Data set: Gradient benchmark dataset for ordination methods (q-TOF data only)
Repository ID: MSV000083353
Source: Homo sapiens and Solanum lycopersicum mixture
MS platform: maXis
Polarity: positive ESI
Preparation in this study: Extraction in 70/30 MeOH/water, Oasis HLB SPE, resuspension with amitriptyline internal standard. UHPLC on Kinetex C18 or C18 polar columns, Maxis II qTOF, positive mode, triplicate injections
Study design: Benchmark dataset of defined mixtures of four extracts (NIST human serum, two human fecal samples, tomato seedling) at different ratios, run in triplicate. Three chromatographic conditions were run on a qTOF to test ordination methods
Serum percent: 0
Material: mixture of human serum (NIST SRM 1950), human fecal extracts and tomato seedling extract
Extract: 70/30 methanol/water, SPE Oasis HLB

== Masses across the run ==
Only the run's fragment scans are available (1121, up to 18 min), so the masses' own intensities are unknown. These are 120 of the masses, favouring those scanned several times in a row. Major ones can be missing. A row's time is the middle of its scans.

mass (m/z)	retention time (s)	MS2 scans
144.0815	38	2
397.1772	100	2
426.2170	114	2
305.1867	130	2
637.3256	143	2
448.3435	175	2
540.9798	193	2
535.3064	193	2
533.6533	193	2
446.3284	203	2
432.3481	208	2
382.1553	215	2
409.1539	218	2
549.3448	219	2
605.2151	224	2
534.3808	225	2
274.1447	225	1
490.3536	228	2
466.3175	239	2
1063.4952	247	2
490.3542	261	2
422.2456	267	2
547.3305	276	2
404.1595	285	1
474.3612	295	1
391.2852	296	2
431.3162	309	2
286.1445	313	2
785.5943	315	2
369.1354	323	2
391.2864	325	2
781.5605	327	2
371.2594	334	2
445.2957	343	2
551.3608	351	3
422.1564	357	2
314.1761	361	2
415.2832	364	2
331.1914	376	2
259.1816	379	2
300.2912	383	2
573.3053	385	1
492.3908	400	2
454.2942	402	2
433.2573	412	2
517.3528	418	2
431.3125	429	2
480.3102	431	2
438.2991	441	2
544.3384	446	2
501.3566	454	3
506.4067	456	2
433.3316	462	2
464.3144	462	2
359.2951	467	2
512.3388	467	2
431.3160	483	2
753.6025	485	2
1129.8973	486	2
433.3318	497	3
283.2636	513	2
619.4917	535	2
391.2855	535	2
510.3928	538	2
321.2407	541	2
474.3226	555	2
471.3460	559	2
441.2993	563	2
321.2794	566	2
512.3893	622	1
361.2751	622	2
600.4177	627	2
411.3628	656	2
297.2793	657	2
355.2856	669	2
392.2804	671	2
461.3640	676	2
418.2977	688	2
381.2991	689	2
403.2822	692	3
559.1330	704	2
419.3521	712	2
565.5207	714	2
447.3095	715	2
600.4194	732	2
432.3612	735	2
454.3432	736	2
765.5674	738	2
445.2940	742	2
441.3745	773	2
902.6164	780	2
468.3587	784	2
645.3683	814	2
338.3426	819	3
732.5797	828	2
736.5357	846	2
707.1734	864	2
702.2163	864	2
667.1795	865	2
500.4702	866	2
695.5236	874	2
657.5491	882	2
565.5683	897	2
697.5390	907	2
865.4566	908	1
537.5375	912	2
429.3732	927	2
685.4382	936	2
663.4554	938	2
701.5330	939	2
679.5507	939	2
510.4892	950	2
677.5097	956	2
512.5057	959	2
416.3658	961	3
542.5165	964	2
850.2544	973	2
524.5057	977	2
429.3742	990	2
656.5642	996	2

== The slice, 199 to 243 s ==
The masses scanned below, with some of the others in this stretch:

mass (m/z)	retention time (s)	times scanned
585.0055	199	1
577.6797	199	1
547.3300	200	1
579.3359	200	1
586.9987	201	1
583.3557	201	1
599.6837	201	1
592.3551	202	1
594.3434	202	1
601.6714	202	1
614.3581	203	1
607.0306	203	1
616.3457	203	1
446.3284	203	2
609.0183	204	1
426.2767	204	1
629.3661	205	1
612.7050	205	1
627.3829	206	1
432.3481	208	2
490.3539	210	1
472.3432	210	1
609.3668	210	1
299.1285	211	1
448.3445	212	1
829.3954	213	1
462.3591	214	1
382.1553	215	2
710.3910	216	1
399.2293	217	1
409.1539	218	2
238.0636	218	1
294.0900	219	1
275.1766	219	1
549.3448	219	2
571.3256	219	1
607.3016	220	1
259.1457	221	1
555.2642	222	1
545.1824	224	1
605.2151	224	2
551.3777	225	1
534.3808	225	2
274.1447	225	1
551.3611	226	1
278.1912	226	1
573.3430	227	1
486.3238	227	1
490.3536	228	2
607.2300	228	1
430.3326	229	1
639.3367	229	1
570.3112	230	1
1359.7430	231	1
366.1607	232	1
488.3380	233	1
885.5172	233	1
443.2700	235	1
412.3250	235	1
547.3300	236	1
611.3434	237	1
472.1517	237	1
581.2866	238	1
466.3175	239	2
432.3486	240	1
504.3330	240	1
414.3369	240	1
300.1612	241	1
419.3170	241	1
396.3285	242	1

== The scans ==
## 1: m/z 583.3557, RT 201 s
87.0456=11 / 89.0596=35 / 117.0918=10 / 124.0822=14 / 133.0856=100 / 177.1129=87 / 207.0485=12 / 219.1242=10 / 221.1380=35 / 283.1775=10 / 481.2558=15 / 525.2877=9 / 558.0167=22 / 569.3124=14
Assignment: Small ions: 117.0918 C6H13O2+, 89.0596 C4H9O2+. Possible markers: 89.0596 (polyethylene glycol unit). No formula scored well. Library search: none.

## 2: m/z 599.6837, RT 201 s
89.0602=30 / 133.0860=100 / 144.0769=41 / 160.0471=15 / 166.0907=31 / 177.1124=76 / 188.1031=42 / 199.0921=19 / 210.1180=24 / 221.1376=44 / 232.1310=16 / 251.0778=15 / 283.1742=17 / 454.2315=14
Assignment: Small ions: 144.0769 C5H10N3O2+, 89.0602 C4H9O2+. Possible markers: 89.0602 (polyethylene glycol unit). No formula scored well. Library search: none.

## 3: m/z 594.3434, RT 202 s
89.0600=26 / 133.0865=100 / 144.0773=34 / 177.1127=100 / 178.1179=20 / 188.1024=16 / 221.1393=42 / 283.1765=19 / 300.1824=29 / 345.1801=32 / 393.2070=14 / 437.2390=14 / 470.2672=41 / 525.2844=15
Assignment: Small ions: 133.0865 C6H13O3+, 89.0600 C4H9O2+. Possible markers: 133.0865 (polyethylene glycol unit), 89.0600 (polyethylene glycol unit). No formula scored well. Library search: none.

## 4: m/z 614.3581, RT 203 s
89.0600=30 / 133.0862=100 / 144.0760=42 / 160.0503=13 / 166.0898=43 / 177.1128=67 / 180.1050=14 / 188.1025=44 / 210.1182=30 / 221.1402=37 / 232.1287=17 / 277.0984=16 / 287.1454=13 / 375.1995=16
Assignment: Small ions: 144.0760 C5H10N3O2+, 133.0862 C6H13O3+, 89.0600 C4H9O2+. Possible markers: 133.0862 (polyethylene glycol unit), 89.0600 (polyethylene glycol unit). No formula scored well. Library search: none.

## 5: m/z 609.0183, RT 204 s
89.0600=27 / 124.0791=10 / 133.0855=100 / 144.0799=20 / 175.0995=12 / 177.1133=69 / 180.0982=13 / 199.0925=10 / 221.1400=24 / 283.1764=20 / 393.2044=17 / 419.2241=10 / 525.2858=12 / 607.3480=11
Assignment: Small ions: 89.0600 C4H9O2+. Possible markers: 89.0600 (polyethylene glycol unit). No formula scored well. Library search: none.

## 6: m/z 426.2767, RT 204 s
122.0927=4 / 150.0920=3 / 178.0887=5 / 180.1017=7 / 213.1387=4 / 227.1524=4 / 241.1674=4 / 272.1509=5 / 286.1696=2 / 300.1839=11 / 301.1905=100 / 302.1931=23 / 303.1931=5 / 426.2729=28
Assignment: Best ion formula, uncertain: C25H36N3O3+. A better scan would help confirm this.

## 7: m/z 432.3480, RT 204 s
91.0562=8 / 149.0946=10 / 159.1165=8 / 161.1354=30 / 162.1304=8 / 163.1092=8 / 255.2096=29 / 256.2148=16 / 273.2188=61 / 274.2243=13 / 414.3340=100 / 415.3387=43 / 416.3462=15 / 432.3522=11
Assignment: The ion is C27H46NO3+. A better scan would help confirm this.

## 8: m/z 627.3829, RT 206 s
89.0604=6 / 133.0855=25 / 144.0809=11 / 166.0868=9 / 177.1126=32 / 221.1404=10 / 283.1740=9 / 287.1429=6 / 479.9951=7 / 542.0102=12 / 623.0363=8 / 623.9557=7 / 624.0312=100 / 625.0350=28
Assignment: Small ions: 144.0809 C10H10N+, 89.0604 C4H9O2+. No formula scored well. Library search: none.

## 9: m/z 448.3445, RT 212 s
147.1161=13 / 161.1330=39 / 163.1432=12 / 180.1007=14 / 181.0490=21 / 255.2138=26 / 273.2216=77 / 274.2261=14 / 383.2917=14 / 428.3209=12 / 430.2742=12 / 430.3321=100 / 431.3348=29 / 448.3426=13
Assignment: Precursor loses H2O to 430.3321. The ion is C27H46NO4+. Class: Steroids and steroid derivatives. A better scan would help confirm this.

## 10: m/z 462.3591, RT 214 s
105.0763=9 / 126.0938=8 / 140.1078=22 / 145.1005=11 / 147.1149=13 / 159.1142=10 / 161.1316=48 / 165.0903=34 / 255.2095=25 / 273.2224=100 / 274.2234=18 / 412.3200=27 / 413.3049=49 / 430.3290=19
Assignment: The ion is C28H48NO4+. A better scan would help confirm this.

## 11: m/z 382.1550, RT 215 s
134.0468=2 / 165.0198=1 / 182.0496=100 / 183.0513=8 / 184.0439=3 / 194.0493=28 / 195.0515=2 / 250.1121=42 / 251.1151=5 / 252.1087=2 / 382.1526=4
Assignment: Precursor loses C5H8O4 to 250.1121. [M+H]+ of C16H23N5O4S, probably CSc1nc(NCC=C(C)C)c2ncn(C3OC(CO)C(O)C3O)c2n1. Class: Purine nucleosides.
Ranked candidates for C16H23N5O4S [M+H]+:
- CSc1nc(NCC=C(C)C)c2ncn(C3OC(CO)C(O)C3O)c2n1 (0.74)
- other (0.26)

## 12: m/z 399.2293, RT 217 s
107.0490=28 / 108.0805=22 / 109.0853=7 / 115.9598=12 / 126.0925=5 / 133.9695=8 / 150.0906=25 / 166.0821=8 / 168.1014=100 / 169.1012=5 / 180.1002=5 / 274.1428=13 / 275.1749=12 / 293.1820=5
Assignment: Ion C23H31N2O4+, likely [M+H]+ of C23H30N2O4; structure open.

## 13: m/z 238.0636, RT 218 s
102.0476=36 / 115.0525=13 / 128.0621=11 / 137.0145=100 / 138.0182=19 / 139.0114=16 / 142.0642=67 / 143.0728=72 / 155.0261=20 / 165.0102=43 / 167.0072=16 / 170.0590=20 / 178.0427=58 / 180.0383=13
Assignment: Best ion formula, uncertain: C13H13KNO+. Another ion of the same compound would help confirm this.

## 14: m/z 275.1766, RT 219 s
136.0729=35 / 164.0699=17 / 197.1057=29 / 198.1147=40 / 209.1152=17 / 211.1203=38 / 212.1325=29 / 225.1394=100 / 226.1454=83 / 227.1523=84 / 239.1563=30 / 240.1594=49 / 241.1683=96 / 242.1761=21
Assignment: Probably not a sample metabolite as such: calcium adduct ion, CaC13H28N2Na+.

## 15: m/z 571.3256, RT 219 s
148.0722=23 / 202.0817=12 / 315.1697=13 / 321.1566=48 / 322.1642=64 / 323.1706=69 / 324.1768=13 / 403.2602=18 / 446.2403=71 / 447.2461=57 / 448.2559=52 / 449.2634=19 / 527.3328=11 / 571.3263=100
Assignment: Precursor loses CO2 to 527.3328. Best ion formula, uncertain: C32H44N4NaO4+.

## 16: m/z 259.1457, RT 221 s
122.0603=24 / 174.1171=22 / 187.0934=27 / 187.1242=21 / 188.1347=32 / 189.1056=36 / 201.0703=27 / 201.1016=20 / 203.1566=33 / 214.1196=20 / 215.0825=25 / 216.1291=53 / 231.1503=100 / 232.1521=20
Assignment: Precursor loses CO to 231.1503. Small ions: 122.0603 C7H8NO+. No formula scored well. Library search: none.

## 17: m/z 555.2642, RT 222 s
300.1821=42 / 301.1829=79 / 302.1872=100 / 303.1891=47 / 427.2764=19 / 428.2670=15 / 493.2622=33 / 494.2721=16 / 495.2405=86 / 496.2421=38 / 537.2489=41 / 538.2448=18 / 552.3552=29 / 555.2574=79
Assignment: Precursor loses C2H4O2 to 495.2405. No formula scored well. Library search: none.

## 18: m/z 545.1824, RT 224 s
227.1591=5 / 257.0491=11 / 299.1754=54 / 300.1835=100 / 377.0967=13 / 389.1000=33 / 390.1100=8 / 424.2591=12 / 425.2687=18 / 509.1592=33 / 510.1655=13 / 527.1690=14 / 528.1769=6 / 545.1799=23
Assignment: Precursor loses 2 H2O to 509.1592. Tentative formulas, best first: C23H33N2O11S+ 0.19. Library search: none.

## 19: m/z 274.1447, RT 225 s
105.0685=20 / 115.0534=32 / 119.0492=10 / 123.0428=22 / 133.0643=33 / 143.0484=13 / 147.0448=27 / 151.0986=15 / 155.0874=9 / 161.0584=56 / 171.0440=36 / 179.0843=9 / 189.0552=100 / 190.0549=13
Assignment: Ion C16H20NO3+, likely [M+H]+ of C16H19NO3; structure open. A better scan would help confirm this.

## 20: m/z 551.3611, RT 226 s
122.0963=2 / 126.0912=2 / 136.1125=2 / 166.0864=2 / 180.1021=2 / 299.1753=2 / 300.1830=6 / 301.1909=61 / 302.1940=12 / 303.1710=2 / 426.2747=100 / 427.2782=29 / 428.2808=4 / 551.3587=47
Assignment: Best ion formula, uncertain: C32H47N4O4+.

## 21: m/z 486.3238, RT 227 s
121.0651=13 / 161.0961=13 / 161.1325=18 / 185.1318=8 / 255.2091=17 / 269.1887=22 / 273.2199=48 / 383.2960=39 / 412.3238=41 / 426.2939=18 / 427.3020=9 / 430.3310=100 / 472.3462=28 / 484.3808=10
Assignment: Precursor loses C2H2O3 to 412.3238. Small ions: 161.1325 C12H17+, 121.0651 C8H9O+. No formula scored well. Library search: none.

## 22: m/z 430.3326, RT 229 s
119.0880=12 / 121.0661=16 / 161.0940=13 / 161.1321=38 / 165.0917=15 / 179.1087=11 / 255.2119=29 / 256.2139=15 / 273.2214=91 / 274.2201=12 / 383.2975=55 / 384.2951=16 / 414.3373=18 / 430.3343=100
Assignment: The ion is C27H44NO3+. A better scan would help confirm this.

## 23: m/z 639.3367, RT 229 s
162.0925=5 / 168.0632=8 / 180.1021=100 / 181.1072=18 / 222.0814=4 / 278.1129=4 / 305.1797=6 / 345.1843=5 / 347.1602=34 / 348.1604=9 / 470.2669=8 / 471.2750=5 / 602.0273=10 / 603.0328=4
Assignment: Fragment formulas: 347.1602 C18H23N2O5+, 180.1021 C10H14NO2+. Ion C34H47N4O8+, likely [M+H]+ of C34H46N4O8; structure open.

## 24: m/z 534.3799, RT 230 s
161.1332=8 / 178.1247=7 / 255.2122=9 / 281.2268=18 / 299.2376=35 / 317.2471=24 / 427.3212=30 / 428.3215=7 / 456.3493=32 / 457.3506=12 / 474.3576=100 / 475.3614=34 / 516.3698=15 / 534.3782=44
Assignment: Precursor loses H2O to 516.3698, C2H4O2 to 474.3576. Fragments: 474.3576 C29H48NO4+, 456.3493 C29H46NO3+, 299.2376 C21H31O+. Ion C31H52NO6+, likely [M+H]+ of C31H51NO6; structure open.

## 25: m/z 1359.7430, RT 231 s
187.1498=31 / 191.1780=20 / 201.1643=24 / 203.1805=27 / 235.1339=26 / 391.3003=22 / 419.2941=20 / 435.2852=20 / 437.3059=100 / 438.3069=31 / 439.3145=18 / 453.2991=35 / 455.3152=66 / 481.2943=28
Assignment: Likely Coreanoside F1, CC1CCC2(C(=O)OC3OC(CO)C(O)C(O)C3O)CCC3(C)C(=CCC4C5(C)CC(O)C(O)C(C)(C(=O)OC6C(O)CC7(C)C(CCC8(C)C7CC=C7C9C(C(=O)OC%10OC(CO)C(O)C(O)C%10O)(CCC(C)C9(C)O)CCC78C)C6(CO)C(=O)O)C5CCC43C)C2C1(C)O or a close isomer (C72H110O24, [M+H]+).
Ranked candidates for C72H110O24 [M+H]+:
- Coreanoside F1, CC1CCC2(C(=O)OC3OC(CO)C(O)C(O)C3O)CCC3(C)C(=CCC4C5(C)CC(O)C(O)C(C)(C(=O)OC6C(O)CC7(C)C(CCC8(C)C7CC=C7C9C(C(=O)OC%10OC(CO)C(O)C(O)C%10O)(CCC(C)C9(C)O)CCC78C)C6(CO)C(=O)O)C5CCC43C)C2C1(C)O (0.19)
- CC1(C)CCC2(C(=O)OC3OC(CO)C(O)C(O)C3O)CCC3(C)C(=CCC4C5(C)CC(O)C(O)C(C)(C(=O)OC6C(O)CC7(C)C(CCC8(C)C7CC=C7C9C(O)C(C)(C)CCC9(C(=O)OC9OC(CO)C(O)C(O)C9O)CCC78C)C6(CO)C(=O)O)C5CCC43C)C2C1O (0.07)
- other (0.74)

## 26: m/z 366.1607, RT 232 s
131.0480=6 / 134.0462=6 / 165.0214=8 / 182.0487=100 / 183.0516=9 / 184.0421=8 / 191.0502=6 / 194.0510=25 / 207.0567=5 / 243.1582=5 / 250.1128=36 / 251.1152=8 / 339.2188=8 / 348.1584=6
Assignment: Ion C16H24N5O3S+, likely [M+H]+ of C16H23N5O3S; structure open. Class: Purine nucleosides.
Ranked candidates for C16H23N5O3S [M+H]+:
- CSc1nc(NCC=C(C)C)c2ncn(C3OC(CO)CC3O)c2n1 (in silico) (0.09)
- CSc1nc(NCC=C(C)C)c2ncn(C3OC(C)C(O)C3O)c2n1 (in silico) (0.05)
- CSc1nc(NCC=C(C)CO)c2ncn(C3CCC(CO)O3)c2n1 (0.03)
- other (0.83)

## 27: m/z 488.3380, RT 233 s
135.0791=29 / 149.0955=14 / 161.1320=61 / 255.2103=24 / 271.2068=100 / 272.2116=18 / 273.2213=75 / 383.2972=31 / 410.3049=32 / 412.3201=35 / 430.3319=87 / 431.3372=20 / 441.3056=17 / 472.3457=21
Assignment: Assigned product ions: 430.3319 C27H44NO3+, 273.2213 C19H29O+, 271.2068 C19H27O+, 161.1320 C12H17+. Best ion formula, uncertain: C29H46NO5+.
Ranked candidates for C29H45NO5 [M+H]+:
- CC(=O)OC1CCC2(C)C(CCC3C2CCC2(C)C3CC3OC4(OCC(C)CC4=NO)C(C)C32)C1 (0.30)
- other (0.70)

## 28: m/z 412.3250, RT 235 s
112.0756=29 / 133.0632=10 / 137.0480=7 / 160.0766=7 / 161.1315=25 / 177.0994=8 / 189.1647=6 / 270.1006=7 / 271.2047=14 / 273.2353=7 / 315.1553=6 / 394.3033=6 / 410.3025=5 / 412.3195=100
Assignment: No formula scored well. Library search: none.

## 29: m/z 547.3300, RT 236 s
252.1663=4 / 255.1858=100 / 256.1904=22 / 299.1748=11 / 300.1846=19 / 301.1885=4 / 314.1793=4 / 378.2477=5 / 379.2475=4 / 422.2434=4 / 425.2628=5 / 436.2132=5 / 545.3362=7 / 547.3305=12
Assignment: Ion C32H43N4O4+, likely [M+H]+ of C32H42N4O4; structure open. A better scan would help confirm this.

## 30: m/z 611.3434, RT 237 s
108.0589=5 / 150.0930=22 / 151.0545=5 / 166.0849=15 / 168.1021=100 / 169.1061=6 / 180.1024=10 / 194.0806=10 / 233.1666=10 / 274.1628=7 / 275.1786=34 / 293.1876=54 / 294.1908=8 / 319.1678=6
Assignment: Ion C33H47N4O7+, likely [M+H]+ of C33H46N4O7; structure open. Class: Tetrapyrroles and derivatives.

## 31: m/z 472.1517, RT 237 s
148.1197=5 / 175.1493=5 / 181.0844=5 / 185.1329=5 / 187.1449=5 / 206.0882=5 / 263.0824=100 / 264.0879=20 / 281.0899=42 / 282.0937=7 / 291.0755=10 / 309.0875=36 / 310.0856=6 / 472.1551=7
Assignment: Peaks explained: 309.0875 C17H13N2O4+, 263.0824 C16H11N2O2+. Ion C26H22N3O6+, likely [M+H]+ of C26H21N3O6; structure open.
Ranked candidates for C26H21N3O6 [M+H]+:
- O=C(NC(Cc1ccc(O)cc1)C(=O)O)c1cc2c([nH]c3ccccc32)c(-c2ccc(CO)o2)n1 (in silico) (0.21)
- other (0.79)

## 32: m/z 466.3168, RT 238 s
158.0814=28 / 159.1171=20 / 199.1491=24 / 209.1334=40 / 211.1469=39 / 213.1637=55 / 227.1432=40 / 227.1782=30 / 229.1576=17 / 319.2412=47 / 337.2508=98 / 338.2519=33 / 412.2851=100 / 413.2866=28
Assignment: Precursor loses 3 H2O to 412.2851. The ion is C26H44NO6+. A better scan would help confirm this.

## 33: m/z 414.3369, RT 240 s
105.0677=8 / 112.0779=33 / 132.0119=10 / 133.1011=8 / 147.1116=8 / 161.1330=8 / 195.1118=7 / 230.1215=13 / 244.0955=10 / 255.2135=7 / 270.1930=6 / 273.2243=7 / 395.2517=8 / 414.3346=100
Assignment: Assigned product ions: 161.1330 C12H17+, 133.1011 C10H13+. Best ion formula, uncertain: C27H44NO2+.

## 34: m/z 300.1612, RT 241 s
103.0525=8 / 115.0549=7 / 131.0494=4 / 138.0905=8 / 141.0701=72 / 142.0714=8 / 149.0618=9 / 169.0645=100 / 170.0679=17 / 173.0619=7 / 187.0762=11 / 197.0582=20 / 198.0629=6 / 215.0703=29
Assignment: Small ions: 141.0701 C11H9+, 115.0549 C9H7+. Tentative formulas, best first: C18H22NO3+ 0.45. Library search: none.

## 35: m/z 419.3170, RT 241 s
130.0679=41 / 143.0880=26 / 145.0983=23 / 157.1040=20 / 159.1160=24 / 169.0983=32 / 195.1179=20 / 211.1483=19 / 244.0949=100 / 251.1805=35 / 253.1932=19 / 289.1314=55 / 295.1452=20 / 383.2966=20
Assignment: Precursor loses 2 H2O to 383.2966. Best ion formula, uncertain: C26H43O4+. A better scan would help confirm this. Much of the strong signal is not assigned to this ion.

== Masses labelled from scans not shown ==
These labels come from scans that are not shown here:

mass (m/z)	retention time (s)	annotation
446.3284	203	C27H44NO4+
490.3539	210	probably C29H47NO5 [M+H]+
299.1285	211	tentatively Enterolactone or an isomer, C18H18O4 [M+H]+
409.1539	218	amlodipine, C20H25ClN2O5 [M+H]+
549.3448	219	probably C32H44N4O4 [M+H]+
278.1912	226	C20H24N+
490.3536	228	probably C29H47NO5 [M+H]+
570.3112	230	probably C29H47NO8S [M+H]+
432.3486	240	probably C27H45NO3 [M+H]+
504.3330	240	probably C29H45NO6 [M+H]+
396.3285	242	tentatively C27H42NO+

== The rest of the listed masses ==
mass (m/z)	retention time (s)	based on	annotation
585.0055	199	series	likely a PEG-type polymer or detergent, one of a series with steps of C2H4O
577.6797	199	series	likely a PEG-type polymer or detergent, one of a series with steps of C2H4O
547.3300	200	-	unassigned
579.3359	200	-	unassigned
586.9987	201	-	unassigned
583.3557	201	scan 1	unassigned
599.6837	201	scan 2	unassigned
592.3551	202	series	likely a PEG-type polymer or detergent, one of a series with steps of C2H4O
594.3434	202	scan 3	unassigned
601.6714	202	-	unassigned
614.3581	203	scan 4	unassigned
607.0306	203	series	likely a PEG-type polymer or detergent, one of a series with steps of C2H4O
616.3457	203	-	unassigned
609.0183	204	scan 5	unassigned
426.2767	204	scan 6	tentatively C25H36N3O3+
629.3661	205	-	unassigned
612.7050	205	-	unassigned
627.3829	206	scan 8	unassigned
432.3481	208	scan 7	probably C27H46NO3+
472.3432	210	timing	probably [M+H-H2O]+ of the molecule that gives 490.3539 (C29H47NO5)
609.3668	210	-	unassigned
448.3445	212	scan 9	probably C27H46NO4+
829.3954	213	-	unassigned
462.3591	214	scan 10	probably C28H48NO4+
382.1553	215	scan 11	likely CSc1nc(NCC=C(C)C)c2ncn(C3OC(CO)C(O)C3O)c2n1, C16H23N5O4S [M+H]+
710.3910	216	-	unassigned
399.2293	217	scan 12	probably C23H30N2O4 [M+H]+
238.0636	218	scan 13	tentatively C13H13KNO+
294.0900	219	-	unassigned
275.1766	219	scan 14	probably a calcium adduct ion
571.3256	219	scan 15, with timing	probably [M+Na]+ of the molecule that gives 549.3448 (C32H44N4O4)
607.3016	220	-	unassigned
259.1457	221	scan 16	unassigned
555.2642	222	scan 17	unassigned
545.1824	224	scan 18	unassigned
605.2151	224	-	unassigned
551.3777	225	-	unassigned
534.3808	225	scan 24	probably C31H51NO6 [M+H]+
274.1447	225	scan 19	probably C16H19NO3 [M+H]+
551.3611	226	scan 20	tentatively C32H47N4O4+
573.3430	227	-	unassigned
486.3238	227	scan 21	unassigned
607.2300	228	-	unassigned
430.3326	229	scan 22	probably C27H44NO3+
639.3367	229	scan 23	probably C34H46N4O8 [M+H]+
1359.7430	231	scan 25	likely Coreanoside F1 or an isomer, C72H110O24 [M+H]+
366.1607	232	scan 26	probably C16H23N5O3S [M+H]+
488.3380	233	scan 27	tentatively C29H46NO5+
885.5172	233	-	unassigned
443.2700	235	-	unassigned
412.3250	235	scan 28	unassigned
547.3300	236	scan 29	probably C32H42N4O4 [M+H]+
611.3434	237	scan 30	probably C33H46N4O7 [M+H]+
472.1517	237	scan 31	probably C26H21N3O6 [M+H]+
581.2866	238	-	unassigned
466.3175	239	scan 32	probably C26H44NO6+
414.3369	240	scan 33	tentatively C27H44NO2+
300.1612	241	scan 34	unassigned
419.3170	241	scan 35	tentatively C26H43O4+ (the spectrum may be mixed)

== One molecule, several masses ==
- At 210 s, 2 masses probably come from one molecule, C29H47NO5: 490.3539 [M+H]+ and 472.3432 [M+H-H2O]+.
- At 219 s, 2 masses probably come from one molecule, C32H44N4O4: 549.3448 [M+H]+ and 571.3256 [M+Na]+.